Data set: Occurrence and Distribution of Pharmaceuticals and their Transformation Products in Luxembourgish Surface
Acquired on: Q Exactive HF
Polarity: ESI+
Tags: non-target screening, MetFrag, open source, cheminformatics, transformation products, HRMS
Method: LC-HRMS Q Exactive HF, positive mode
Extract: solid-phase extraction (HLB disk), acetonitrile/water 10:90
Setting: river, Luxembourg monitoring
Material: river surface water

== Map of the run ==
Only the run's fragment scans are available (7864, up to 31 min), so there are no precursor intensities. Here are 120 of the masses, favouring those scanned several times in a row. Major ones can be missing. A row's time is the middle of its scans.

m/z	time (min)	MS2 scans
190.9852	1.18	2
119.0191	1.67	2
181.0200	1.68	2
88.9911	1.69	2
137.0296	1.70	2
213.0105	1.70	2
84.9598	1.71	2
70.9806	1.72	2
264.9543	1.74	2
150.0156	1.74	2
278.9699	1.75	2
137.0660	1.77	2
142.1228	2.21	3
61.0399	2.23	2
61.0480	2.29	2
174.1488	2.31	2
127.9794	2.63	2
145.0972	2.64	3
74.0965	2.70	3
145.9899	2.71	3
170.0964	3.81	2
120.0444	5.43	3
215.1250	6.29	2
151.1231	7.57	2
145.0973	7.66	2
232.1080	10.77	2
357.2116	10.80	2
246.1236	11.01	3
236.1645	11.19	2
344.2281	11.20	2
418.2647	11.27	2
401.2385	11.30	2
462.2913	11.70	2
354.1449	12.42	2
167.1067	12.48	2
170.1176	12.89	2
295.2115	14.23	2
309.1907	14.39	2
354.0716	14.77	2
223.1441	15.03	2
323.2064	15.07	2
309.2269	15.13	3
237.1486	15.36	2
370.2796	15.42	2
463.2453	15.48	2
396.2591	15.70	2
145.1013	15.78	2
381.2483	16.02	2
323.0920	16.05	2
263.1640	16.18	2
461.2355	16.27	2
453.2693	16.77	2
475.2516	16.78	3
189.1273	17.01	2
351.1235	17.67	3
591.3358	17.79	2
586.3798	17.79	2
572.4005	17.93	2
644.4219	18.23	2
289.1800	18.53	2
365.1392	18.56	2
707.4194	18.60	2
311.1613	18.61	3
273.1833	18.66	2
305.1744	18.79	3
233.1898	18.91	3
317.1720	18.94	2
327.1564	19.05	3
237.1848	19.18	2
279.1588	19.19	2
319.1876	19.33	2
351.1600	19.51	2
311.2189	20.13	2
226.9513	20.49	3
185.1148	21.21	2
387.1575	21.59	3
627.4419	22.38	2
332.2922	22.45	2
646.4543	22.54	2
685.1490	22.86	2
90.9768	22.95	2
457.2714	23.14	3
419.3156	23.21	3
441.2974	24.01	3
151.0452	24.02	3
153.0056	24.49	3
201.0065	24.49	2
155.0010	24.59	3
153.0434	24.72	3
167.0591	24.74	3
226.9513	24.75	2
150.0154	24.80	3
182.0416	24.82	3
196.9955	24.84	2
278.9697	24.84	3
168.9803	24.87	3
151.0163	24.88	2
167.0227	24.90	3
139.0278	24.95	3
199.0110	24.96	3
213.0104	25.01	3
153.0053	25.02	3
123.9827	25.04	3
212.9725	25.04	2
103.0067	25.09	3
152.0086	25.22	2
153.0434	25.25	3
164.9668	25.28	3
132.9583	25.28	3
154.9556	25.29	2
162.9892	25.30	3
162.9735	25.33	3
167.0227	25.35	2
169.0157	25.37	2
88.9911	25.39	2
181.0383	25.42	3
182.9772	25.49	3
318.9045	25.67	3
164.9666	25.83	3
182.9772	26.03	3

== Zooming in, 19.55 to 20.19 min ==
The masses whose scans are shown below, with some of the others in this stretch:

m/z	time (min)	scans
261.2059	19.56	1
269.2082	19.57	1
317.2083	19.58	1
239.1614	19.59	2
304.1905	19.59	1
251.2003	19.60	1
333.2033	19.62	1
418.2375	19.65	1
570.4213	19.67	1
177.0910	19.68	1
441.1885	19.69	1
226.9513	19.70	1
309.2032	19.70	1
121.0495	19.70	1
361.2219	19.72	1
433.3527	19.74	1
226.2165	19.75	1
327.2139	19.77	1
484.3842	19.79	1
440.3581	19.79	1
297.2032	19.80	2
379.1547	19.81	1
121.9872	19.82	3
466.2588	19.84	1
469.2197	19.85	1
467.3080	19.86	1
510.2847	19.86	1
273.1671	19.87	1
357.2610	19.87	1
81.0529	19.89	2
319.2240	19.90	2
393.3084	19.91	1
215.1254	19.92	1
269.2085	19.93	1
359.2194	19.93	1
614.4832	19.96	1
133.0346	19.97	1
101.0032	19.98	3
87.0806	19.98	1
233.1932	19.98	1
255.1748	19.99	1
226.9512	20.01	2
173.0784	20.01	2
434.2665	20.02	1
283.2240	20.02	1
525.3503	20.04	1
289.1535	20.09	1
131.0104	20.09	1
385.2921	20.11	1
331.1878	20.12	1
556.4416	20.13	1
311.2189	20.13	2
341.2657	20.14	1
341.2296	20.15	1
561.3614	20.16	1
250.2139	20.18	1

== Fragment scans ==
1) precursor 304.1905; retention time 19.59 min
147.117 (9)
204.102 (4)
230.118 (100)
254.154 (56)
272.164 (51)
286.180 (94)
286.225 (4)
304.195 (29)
The ion is C18H26NO3+.
Peaks:
304.195 = C18H26NO3+ precursor
286.180 = C18H24NO2+ (H2O lost)
272.164 = C17H22NO2+ (CH4O lost)
254.154 = C17H20NO+
230.118 = C14H16NO2+ (C4H10O lost)
204.102 = C12H14NO2+
147.117 = C11H15+

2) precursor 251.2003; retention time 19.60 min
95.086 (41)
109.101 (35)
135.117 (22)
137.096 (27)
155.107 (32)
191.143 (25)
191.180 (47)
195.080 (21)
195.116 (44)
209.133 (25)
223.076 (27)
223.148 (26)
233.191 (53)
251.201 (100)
The ion is C16H27O2+.
Peaks:
251.201 = C16H27O2+ precursor
233.191 = C16H25O+ (H2O lost)
191.180 = C14H23+ (C2H4O2 lost)
191.143 = C13H19O+ (C3H8O lost)
155.107 = C9H15O2+ (C7H12 lost)
137.096 = C9H13O+
135.117 = C10H15+
109.101 = C8H13+
95.086 = C7H11+

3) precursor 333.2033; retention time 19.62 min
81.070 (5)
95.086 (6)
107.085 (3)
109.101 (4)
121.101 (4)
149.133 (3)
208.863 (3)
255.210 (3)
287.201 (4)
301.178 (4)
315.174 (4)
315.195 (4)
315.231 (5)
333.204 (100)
Tentative composition C18H30NaO4+.
Peaks:
333.204 = C18H30NaO4+ precursor
301.178 = C17H26NaO3+ (CH4O lost)
149.133 = C11H17+
121.101 = C9H13+
109.101 = C8H13+
107.085 = C8H11+
95.086 = C7H11+
81.070 = C6H9+

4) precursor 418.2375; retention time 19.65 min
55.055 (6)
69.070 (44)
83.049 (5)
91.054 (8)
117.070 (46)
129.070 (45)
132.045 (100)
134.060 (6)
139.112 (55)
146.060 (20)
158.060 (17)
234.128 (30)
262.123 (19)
Tentative composition C27H32NO3+.
Peaks:
262.123 = C18H16NO+
234.128 = C17H16N+
158.060 = C10H8NO+
146.060 = C9H8NO+
139.112 = C9H15O+
134.060 = C8H8NO+
132.045 = C8H6NO+
129.070 = C10H9+
117.070 = C9H9+
91.054 = C7H7+
83.049 = C5H7O+
69.070 = C5H9+
55.055 = C4H7+
Structure candidates for C27H31NO3 [M+H]+, most likely first:
Asocainol, COc1ccc2c(c1)-c1c(ccc(OC)c1O)CC(CCc1ccccc1)N(C)CC2 44%
Cc1cc2c(cc1C(=NO)c1ccc(C3C(=O)CCC3=O)cc1)C(C)(C)CCC2(C)C 7%
none of these 49%

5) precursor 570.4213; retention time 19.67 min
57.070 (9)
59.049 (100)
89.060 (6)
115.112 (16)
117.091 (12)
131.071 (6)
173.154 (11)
Tentative composition C28H60NO10+. The call may need more than this one scan.
Peaks:
173.154 = C10H21O2+
131.071 = C6H11O3+
117.091 = C6H13O2+
115.112 = C7H15O+
89.060 = C4H9O2+
59.049 = C3H7O+
57.070 = C4H9+
Structure candidates for C28H56O10 [M+NH4]+, most likely first:
CCCCCCCCCCOCCOCCOCCOCCOCCOCCOCCOCCOC(C)=O 33%
none of these 67%

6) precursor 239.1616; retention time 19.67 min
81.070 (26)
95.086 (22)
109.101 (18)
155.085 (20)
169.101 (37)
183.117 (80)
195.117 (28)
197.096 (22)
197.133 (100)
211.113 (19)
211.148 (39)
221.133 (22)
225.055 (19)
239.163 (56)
Unknown.

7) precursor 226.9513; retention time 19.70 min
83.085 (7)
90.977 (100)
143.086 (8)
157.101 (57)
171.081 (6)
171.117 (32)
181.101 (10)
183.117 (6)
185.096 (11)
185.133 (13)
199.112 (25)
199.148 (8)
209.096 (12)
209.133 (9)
Reads as salt cluster ion.

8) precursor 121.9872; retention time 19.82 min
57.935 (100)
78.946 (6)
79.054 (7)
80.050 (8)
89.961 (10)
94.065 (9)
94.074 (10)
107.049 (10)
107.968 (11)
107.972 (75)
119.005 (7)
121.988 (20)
Reads as inorganic or metal-containing ion.

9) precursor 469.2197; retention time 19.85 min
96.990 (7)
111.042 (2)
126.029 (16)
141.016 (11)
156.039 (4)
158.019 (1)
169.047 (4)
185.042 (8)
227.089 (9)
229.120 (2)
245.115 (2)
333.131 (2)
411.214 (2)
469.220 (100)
C25H34NaO7+; most likely C25H34O7 as [M+Na]+. No structure assigned.
Peaks:
469.220 = C25H34NaO7+ precursor
411.214 = C23H32NaO5+ (C2H2O2 lost)
333.131 = C16H22NaO6+
245.115 = C13H18NaO3+
229.120 = C13H18NaO2+
227.089 = C9H16NaO5+
185.042 = C6H10NaO5+
169.047 = C6H10NaO4+
141.016 = C4H6NaO4+
111.042 = C4H8NaO2+
96.990 = C2H2NaO3+

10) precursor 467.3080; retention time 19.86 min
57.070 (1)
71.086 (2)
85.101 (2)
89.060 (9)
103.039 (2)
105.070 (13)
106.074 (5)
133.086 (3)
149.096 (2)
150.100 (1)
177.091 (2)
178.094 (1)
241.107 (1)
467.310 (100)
By mass alone: 149.096 C10H13O+, 133.086 C6H13O3+, 105.070 C8H9+, 103.039 C4H7O3+, 89.060 C4H9O2+, 85.101 C6H13+, 71.086 C5H11+, 57.070 C4H9+. Commonly read as 133.086 (polyethylene glycol unit), 89.060 (polyethylene glycol unit), though other structures fit.

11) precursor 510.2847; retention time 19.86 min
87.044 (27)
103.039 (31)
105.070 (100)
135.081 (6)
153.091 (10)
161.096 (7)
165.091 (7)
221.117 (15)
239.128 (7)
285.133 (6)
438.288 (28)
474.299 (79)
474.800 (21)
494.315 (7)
By mass alone: 165.091 C10H13O2+, 153.091 C9H13O2+, 135.081 C9H11O+, 105.070 C8H9+, 103.039 C4H7O3+, 87.044 C4H7O2+.

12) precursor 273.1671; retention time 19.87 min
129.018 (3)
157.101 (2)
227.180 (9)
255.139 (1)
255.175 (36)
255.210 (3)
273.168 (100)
By mass alone: 157.101 C12H13+.

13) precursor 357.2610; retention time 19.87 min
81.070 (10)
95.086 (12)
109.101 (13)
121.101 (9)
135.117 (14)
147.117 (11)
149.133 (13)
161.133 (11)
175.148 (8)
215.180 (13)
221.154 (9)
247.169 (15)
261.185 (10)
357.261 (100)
The ion is C18H38NaO5+. Another ion of the same compound would help confirm this.
Peaks:
357.261 = C18H38NaO5+ precursor
215.180 = C16H23+
175.148 = C13H19+
161.133 = C12H17+
149.133 = C11H17+
147.117 = C11H15+
135.117 = C10H15+
121.101 = C9H13+
109.101 = C8H13+
95.086 = C7H11+
81.070 = C6H9+

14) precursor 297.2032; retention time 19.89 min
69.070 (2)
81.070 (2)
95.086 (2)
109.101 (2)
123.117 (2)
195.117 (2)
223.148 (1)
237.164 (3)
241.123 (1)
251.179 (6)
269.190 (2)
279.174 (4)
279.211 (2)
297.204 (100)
By mass alone: 95.086 C7H11+, 81.070 C6H9+, 69.070 C5H9+.

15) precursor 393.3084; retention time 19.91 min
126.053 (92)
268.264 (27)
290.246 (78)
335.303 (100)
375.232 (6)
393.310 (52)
Likely Myristamidopropyl betaine, CCCCCCCCCCCCCC(=O)NCCC[N+](C)(C)CC(=O)[O-] or a close isomer (C21H42N2O3, [M+Na]+).
Peaks:
393.310 = C21H42N2NaO3+ precursor
335.303 = C19H40N2NaO+ (C2H2O2 lost)
290.246 = C17H33NNaO+
268.264 = C17H34NO+
126.053 = C4H9NNaO2+

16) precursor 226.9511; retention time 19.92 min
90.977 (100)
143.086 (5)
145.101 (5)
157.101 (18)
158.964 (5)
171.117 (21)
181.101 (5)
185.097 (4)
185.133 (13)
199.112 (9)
Reads as salt cluster ion.

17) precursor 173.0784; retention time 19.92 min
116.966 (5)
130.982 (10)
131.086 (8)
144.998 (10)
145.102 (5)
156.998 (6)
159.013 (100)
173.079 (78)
Tentative composition C6H14NaO4+. Another ion of the same compound would help confirm this.

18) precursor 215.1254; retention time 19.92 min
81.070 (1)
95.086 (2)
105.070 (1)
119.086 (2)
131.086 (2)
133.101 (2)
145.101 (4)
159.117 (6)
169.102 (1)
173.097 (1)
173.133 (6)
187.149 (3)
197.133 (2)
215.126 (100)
No confident match or formula.

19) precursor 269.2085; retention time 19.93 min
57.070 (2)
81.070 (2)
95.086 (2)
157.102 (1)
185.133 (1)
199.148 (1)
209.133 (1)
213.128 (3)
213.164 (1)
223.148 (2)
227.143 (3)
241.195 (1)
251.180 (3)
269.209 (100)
The ion is C14H30NaO3+. Another ion of the same compound would help confirm this.

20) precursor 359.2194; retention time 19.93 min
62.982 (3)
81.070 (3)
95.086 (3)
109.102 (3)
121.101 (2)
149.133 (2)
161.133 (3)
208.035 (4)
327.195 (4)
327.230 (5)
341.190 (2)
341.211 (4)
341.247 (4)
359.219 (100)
C20H32NaO4+; most likely C20H32O4 as [M+Na]+. No structure assigned.
Peaks:
359.219 = C20H32NaO4+ precursor
327.195 = C19H28NaO3+ (CH4O lost)
161.133 = C12H17+
149.133 = C11H17+
121.101 = C9H13+
109.102 = C8H13+
95.086 = C7H11+
81.070 = C6H9+
Structure candidates for C20H32O4 [M+Na]+, most likely first:
PGB1, CCCCCC(O)C=CC1=C(CCCCCCC(=O)O)C(=O)CC1 24%
CC1=CCC2C(C)(CO)CCCC2(C)C12CCC(C)(CC(=O)O)O2 4%
none of these 72%

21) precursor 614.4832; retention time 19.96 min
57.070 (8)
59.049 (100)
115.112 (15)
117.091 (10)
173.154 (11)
C31H68NO10+; most likely C31H64O10 as [M+NH4]+. No structure assigned. Likely class: Organooxygen compounds.
Peaks:
173.154 = C10H21O2+
117.091 = C6H13O2+
115.112 = C7H15O+
59.049 = C3H7O+
57.070 = C4H9+
Structure candidates for C31H64O10 [M+NH4]+, most likely first:
CCCCOCC(C)OCC(C)OCC(C)OCC(C)OCC(C)OCC(C)OCC(C)OCC(C)OCC(C)O 46%
CCCCOC(C)COC(C)COC(C)COC(C)COC(C)COC(C)COC(C)COC(C)COC(C)CO 9%
none of these 45%

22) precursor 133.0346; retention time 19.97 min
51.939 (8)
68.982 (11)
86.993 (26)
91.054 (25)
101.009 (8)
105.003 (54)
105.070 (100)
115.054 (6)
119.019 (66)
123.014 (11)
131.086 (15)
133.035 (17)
Probably not a sample metabolite as such: magnesium adduct ion, MgC3H9O4+.

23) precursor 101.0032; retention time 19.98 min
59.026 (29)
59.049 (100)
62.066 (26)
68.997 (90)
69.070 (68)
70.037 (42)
The ion is C2H6NaOS+. Another ion of the same compound would help confirm this.

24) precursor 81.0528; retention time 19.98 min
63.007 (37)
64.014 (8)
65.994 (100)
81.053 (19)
Tentative composition C5H6N+. What was isolated is the M+1 isotope of that ion.

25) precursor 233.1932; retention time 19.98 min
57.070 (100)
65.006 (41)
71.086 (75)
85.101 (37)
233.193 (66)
C13H29OS+; most likely C13H28OS as [M+H]+. No structure assigned.
Peaks:
233.193 = C13H29OS+ precursor
85.101 = C6H13+
71.086 = C5H11+
65.006 = CH5OS+
57.070 = C4H9+
Structure candidates for C13H28OS [M+H]+, most likely first:
1-methylsulfinyldodecane, CCCCCCCCCCCCS(C)=O 47%
none of these 53%

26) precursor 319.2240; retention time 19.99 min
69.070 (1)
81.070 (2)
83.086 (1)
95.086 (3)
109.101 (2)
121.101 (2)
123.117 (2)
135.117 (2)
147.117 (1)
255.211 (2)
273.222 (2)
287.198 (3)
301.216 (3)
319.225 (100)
C18H32NaO3+; most likely C18H32O3 as [M+Na]+. No structure assigned.
Peaks:
319.225 = C18H32NaO3+ precursor
287.198 = C17H28NaO2+ (CH4O lost)
147.117 = C11H15+
135.117 = C10H15+
123.117 = C9H15+
121.101 = C9H13+
109.101 = C8H13+
95.086 = C7H11+
83.086 = C6H11+
81.070 = C6H9+
69.070 = C5H9+

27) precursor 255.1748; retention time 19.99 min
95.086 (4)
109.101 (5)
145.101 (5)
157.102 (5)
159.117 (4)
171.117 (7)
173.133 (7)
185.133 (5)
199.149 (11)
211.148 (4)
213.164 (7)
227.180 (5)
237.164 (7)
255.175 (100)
Elutes with scan 25, and together they fit one molecule, C13H28OS, as [M+H]+ there and [M+Na]+ here. From this scan alone: The ion is C18H23O+.
Peaks:
255.175 = C18H23O+ precursor
237.164 = C18H21+ (H2O lost)
227.180 = C17H23+ (CO lost)
213.164 = C16H21+ (C2H2O lost)
211.148 = C16H19+ (C2H4O lost)
199.149 = C15H19+ (C3H4O lost)
185.133 = C14H17+ (C4H6O lost)
173.133 = C13H17+ (C5H6O lost)
171.117 = C13H15+ (C5H8O lost)
159.117 = C12H15+ (C6H8O lost)
157.102 = C12H13+ (C6H10O lost)
145.101 = C11H13+
109.101 = C8H13+
95.086 = C7H11+

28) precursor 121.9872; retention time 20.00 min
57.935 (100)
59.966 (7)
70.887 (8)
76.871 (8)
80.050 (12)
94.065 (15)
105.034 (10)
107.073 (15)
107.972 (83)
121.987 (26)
Reads as inorganic or metal-containing ion.

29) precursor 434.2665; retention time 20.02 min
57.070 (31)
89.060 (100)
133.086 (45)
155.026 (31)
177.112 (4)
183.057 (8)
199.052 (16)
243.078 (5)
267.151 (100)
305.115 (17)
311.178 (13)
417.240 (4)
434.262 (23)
C22H41ClNO5+; most likely C22H37ClO5 as [M+NH4]+. No structure assigned. Likely class: Benzene and substituted derivatives.
Peaks:
434.262 = C22H41ClNO5+ precursor
417.240 = C22H38ClO5+ (NH3 lost)
305.115 = C14H22ClO5+
199.052 = C10H12ClO2+
183.057 = C10H12ClO+
155.026 = C8H8ClO+
57.070 = C4H9+
Structure candidates for C22H37ClO5 [M+NH4]+, most likely first:
CC(C)(C)CC(C)(C)c1ccc(OCCOCCOCCOCCO)c(Cl)c1 (in silico) 22%
none of these 78%

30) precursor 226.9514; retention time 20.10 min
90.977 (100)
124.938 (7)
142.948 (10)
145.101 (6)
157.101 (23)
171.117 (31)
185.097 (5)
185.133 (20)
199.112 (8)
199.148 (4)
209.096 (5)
Reads as salt cluster ion.

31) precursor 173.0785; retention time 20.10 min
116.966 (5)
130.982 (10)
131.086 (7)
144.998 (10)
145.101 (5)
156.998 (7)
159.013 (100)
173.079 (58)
Tentative composition C6H14NaO4+. Another ion of the same compound would help confirm this. Much of the strong signal is not assigned to this ion.

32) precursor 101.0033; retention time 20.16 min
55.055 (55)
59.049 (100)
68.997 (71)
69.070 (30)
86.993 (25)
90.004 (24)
The ion is C2H6NaOS+. Another ion of the same compound would help confirm this.

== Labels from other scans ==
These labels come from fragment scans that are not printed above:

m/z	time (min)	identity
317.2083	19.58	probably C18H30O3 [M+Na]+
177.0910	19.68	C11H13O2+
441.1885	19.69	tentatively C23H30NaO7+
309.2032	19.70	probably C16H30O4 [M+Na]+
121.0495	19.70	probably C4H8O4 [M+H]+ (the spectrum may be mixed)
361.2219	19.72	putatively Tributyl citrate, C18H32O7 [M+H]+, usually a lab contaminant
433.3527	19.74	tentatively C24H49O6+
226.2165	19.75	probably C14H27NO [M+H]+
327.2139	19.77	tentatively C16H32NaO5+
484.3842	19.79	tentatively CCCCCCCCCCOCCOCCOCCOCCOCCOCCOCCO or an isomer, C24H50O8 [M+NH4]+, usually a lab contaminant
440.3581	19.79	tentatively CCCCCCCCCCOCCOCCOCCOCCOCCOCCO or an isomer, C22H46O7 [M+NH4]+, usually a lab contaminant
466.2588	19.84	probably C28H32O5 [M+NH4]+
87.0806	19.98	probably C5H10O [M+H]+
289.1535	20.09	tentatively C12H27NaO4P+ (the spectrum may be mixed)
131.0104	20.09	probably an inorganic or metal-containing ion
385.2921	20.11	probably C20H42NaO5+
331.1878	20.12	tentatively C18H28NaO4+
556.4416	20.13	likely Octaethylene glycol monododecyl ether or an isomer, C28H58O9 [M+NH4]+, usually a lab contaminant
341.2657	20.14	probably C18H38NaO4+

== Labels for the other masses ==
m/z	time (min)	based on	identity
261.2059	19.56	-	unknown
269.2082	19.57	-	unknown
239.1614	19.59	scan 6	unknown
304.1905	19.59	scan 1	C18H26NO3+
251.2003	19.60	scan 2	C16H27O2+
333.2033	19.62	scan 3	tentatively C18H30NaO4+
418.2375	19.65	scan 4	tentatively C27H32NO3+
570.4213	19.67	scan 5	tentatively C28H60NO10+
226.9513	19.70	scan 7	probably a salt cluster ion
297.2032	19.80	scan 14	unknown
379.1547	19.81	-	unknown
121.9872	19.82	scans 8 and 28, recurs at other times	probably an inorganic or metal-containing ion (perhaps background, or a peak's tail)
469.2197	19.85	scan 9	probably C25H34O7 [M+Na]+
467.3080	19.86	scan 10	unknown
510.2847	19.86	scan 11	unknown
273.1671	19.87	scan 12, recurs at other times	unknown (perhaps background, or a peak's tail)
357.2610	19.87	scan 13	probably C18H38NaO5+
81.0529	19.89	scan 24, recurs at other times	perhaps an isotope peak of C5H6N+ (perhaps background, or a peak's tail)
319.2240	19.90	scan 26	probably C18H32O3 [M+Na]+
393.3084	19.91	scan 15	likely Myristamidopropyl betaine or an isomer, C21H42N2O3 [M+Na]+, usually a lab contaminant
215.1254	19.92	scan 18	unknown
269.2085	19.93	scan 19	probably C14H30NaO3+
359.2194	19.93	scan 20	probably C20H32O4 [M+Na]+
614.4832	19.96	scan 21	probably C31H64O10 [M+NH4]+
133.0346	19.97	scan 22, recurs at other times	probably a magnesium adduct ion (perhaps background, or a peak's tail)
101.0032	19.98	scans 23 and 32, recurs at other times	probably C2H6NaOS+ (perhaps background, or a peak's tail)
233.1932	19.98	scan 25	probably C13H28OS [M+H]+
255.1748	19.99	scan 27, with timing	C18H23O+, though it may just be [M+Na]+ of the molecule that gives 233.1932 (C13H28OS)
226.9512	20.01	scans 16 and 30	probably a salt cluster ion
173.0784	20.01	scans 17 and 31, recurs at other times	tentatively C6H14NaO4+ (perhaps background, or a peak's tail)
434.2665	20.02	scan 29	probably C22H37ClO5 [M+NH4]+
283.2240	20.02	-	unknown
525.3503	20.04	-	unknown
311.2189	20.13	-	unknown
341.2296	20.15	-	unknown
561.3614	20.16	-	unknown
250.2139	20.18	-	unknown